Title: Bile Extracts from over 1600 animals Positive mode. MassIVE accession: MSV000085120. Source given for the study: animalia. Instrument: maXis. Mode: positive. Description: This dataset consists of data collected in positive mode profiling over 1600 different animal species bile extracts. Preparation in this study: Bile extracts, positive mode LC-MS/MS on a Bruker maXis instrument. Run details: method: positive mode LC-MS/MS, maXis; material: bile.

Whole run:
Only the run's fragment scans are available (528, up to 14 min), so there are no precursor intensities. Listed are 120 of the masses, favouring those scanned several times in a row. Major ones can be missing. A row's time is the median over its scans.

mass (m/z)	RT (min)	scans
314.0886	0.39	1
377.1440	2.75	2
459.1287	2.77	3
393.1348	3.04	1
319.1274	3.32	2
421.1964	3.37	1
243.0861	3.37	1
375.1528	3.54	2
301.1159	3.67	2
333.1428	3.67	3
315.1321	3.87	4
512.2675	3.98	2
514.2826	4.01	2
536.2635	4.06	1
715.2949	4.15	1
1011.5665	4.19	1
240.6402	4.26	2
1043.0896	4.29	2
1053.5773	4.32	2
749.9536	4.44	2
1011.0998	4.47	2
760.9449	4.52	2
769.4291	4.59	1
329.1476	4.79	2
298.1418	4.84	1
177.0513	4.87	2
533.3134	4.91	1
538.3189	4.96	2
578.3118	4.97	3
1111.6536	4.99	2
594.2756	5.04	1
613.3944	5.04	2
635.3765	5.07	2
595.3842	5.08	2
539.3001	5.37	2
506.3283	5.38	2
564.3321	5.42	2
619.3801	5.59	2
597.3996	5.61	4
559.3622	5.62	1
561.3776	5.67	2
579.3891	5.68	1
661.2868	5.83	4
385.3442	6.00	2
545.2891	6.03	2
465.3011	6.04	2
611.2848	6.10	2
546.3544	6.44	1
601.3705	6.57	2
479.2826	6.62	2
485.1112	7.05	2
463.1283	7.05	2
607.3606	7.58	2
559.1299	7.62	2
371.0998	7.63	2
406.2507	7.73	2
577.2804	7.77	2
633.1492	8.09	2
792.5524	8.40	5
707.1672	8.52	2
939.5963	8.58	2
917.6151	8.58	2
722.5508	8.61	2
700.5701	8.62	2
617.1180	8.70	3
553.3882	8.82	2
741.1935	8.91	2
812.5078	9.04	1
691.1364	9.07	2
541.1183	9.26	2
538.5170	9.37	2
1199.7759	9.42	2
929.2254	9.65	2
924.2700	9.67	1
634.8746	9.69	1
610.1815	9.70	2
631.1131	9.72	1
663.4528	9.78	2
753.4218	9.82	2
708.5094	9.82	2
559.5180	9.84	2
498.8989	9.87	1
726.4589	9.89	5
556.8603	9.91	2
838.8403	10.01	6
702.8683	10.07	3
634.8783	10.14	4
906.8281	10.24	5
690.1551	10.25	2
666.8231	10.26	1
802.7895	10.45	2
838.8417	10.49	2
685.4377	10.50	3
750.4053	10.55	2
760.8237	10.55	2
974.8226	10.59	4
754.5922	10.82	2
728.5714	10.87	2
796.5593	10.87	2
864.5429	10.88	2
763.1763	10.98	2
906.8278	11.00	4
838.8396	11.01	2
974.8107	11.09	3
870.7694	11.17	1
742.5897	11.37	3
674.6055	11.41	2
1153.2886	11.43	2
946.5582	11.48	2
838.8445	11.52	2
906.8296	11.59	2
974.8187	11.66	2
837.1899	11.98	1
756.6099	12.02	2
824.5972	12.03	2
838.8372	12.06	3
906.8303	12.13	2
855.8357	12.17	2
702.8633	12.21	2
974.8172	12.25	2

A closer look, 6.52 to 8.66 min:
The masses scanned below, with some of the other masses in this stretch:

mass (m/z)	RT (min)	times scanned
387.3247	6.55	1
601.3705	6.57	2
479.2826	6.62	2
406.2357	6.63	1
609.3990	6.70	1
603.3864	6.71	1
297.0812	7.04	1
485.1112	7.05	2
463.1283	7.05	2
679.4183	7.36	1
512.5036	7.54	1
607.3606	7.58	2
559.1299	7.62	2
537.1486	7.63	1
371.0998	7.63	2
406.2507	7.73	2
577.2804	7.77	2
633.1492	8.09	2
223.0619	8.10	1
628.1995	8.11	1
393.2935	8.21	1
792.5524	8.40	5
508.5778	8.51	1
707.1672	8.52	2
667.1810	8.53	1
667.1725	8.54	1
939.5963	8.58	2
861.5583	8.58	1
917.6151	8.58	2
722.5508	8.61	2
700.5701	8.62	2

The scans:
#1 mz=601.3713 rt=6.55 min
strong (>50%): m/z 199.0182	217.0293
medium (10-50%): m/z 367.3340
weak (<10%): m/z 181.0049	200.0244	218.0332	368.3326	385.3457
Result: C33H54NaO8+; most likely C33H54O8 as [M+Na]+. No structure assigned. Likely class: Steroids and steroid derivatives.

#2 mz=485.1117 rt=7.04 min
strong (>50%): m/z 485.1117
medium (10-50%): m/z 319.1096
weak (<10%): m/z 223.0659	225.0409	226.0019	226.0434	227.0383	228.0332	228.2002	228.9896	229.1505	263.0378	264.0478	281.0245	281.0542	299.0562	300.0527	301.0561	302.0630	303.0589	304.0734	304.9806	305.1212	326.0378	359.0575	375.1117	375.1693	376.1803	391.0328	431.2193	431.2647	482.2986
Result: Composition C23H21F3N2NaO3S+; not identified further. This ion alone may not settle the call.
Annotated peaks:
- 485.1117: C23H21F3N2NaO3S+ precursor
- 326.0378: C16H8F3NNaO2+

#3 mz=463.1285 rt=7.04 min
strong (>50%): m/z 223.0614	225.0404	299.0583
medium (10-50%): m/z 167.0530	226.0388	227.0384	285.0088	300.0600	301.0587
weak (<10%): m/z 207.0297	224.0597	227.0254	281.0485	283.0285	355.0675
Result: Reads as siloxane background ion.

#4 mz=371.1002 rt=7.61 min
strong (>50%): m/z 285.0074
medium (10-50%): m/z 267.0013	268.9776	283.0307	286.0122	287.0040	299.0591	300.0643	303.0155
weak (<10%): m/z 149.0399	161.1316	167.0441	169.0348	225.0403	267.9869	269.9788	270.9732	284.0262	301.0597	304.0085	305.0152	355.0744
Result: Reads as siloxane background ion.

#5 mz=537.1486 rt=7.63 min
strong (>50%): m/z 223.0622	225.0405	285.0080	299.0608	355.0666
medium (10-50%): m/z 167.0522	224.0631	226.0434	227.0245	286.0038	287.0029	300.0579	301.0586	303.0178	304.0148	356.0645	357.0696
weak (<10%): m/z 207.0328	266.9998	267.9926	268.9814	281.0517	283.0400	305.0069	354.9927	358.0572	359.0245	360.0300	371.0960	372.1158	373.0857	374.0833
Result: Reads as siloxane background ion.

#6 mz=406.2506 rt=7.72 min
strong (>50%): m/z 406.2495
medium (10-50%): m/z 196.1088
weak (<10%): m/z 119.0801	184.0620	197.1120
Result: Composition C30H32N+; not identified further. A better scan would help confirm this.

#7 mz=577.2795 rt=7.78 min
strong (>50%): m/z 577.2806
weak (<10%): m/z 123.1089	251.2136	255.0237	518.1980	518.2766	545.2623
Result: Tentative composition C32H42NaO8+. A better scan would help confirm this.

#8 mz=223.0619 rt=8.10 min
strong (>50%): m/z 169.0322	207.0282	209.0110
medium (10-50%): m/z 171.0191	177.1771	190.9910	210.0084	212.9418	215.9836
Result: Reads as siloxane background ion. A better scan would help confirm this.

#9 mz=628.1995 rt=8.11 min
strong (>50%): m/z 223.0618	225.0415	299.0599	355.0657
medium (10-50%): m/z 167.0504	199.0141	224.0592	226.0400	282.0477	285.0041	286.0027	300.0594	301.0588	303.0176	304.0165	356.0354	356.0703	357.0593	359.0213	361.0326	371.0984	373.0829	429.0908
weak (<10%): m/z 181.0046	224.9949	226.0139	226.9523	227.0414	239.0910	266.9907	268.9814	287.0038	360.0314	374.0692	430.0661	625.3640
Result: Reads as siloxane background ion.

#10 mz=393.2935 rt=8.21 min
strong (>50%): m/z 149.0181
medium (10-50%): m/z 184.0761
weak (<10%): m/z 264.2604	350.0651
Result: Tentative composition C22H42NaO4+. A better scan would help confirm this. Some main peaks are unassigned, so the spectrum may be mixed.

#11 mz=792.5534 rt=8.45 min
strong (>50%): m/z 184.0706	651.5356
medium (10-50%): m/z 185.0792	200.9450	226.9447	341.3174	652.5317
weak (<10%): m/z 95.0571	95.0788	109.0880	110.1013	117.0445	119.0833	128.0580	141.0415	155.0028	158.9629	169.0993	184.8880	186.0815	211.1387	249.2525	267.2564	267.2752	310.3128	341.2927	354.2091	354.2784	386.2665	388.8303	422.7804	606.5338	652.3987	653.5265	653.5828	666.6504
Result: Composition C45H79NO8P+; not identified further. Likely class: Glycerophospholipids.
Annotated peaks:
- 653.5265: C39H74O5P+
- 652.3987: C35H59NO8P+
- 651.5356: C43H71O4+
- 341.3174: C25H41+
- 310.3128: C20H40NO+
- 185.0792: C9H13O4+

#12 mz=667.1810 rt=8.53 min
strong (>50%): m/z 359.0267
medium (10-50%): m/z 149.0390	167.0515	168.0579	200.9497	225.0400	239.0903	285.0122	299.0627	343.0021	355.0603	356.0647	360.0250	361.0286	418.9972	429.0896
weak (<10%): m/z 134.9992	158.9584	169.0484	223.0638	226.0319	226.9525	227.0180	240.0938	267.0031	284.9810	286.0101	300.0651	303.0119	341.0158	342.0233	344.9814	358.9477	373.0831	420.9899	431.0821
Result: Reads as siloxane background ion.

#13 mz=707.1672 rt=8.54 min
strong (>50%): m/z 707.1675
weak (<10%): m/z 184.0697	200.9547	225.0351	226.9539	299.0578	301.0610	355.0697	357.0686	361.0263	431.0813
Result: Reads as siloxane background ion. A better scan would help confirm this.

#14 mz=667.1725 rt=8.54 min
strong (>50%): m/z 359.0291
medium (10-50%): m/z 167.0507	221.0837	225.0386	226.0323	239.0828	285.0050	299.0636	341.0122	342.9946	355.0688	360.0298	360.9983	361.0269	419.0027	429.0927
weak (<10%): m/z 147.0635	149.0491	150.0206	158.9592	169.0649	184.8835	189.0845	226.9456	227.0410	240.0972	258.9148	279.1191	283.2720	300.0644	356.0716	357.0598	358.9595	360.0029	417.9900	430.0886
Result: Reads as siloxane background ion. A better scan would help confirm this.

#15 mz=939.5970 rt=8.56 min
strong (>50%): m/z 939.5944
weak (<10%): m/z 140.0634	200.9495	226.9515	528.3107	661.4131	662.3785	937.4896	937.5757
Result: Tentative composition C51H88O13P+. A better scan would help confirm this.

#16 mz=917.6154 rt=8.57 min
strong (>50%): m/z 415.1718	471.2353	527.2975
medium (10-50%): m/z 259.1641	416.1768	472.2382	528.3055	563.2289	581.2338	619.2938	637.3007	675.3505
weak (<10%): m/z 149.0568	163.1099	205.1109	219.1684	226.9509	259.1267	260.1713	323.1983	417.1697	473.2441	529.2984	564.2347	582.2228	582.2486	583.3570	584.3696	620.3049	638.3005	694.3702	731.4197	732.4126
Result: Tentatively CC(C)(C)c1cc(CCC(=O)OCC(CO)(COC(=O)CCc2cc(C(C)(C)C)c(O)c(C(C)(C)C)c2)COC(=O)CCc2cc(C(C)(C)C)c(O)c(C(C)(C)C)c2)cc(C(C)(C)C)c1O (C56H84O10, [M+H]+). A better scan would help confirm this.
Ranked candidates for C56H84O10 [M+H]+:
- CC(C)(C)c1cc(CCC(=O)OCC(CO)(COC(=O)CCc2cc(C(C)(C)C)c(O)c(C(C)(C)C)c2)COC(=O)CCc2cc(C(C)(C)C)c(O)c(C(C)(C)C)c2)cc(C(C)(C)C)c1O (68%)
- something else (32%)
Annotated peaks:
- 731.4197: C44H59O9+
- 675.3505: C40H51O9+
- 637.3007: C36H45O10+
- 619.2938: C36H43O9+
- 583.3570: C35H51O7+
- 581.2338: C32H37O10+
- 563.2289: C32H35O9+
- 527.2975: C31H43O7+
- 417.1697: C26H25O5+
- 323.1983: C22H27O2+
- 163.1099: C11H15O+

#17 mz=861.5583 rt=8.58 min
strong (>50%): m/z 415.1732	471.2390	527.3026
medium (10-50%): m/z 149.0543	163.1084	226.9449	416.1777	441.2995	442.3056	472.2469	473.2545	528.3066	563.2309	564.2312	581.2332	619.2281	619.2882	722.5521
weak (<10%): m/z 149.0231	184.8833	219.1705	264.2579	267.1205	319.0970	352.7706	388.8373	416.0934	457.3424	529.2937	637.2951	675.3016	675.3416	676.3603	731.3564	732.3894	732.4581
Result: Tentative composition C46H83KN2O8P+. This ion alone may not settle the call.
Annotated peaks:
- 675.3416: C35H57KO8P+
- 637.2951: C30H51KN2O8P+
- 619.2882: C30H49KN2O7P+
- 581.2332: C26H43KN2O8P+
- 563.2309: C26H41KN2O7P+
- 219.1705: C10H23N2O3+
- 163.1084: C6H15N2O3+
- 149.0543: C4H9N2O4+

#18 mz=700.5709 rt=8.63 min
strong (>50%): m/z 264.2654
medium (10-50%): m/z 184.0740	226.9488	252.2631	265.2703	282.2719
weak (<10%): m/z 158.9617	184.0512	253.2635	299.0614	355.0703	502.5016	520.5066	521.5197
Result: Lipid: HexCer 18:1;O2/16:0 (C40H77NO8, [M+H]+). Double-bond positions are not determined.
Annotated peaks:
- 520.5066: C34H66NO2+
- 502.5016: C34H64NO+

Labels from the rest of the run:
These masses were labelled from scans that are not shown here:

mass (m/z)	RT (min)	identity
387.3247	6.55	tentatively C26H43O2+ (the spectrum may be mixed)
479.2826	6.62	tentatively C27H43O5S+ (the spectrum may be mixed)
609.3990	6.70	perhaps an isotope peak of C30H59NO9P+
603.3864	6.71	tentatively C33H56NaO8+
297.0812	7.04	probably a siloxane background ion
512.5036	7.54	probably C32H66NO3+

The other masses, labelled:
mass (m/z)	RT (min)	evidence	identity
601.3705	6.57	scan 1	probably C33H54O8 [M+Na]+
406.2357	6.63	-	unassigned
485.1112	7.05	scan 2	probably C23H21F3N2NaO3S+
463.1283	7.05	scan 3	probably a siloxane background ion
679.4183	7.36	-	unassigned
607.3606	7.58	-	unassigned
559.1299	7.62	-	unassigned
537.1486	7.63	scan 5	probably a siloxane background ion
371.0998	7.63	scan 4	probably a siloxane background ion
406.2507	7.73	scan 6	probably C30H32N+
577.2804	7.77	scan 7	tentatively C32H42NaO8+
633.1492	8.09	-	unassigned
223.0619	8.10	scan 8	probably a siloxane background ion
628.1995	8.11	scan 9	probably a siloxane background ion
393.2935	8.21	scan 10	tentatively C22H42NaO4+ (the spectrum may be mixed)
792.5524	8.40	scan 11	C45H79NO8P+
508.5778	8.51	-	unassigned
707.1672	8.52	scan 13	probably a siloxane background ion
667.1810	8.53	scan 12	probably a siloxane background ion
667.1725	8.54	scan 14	probably a siloxane background ion
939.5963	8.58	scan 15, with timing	tentatively C51H88O13P+, though it may just be [M+Na]+ of the molecule that gives 917.6151 (C56H84O10), usually a lab contaminant
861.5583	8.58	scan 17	tentatively C46H83KN2O8P+
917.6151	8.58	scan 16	tentatively CC(C)(C)c1cc(CCC(=O)OCC(CO)(COC(=O)CCc2cc(C(C)(C)C)c(O)c(C(C)(C)C)c2)COC(=O)CCc2cc(C(C)(C)C)c(O)c(C(C)(C)C)c2)cc(C(C)(C)C)c1O, C56H84O10 [M+H]+, usually a lab contaminant
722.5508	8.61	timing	probably [M+Na]+ of the molecule that gives 700.5701 (HexCer 18:1;O2/16:0)
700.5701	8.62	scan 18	HexCer 18:1;O2/16:0, C40H77NO8 [M+H]+

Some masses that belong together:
- At 8.62 min, 2 masses probably come from one molecule, HexCer 18:1;O2/16:0 (C40H77NO8): 700.5701 [M+H]+ and 722.5508 [M+Na]+.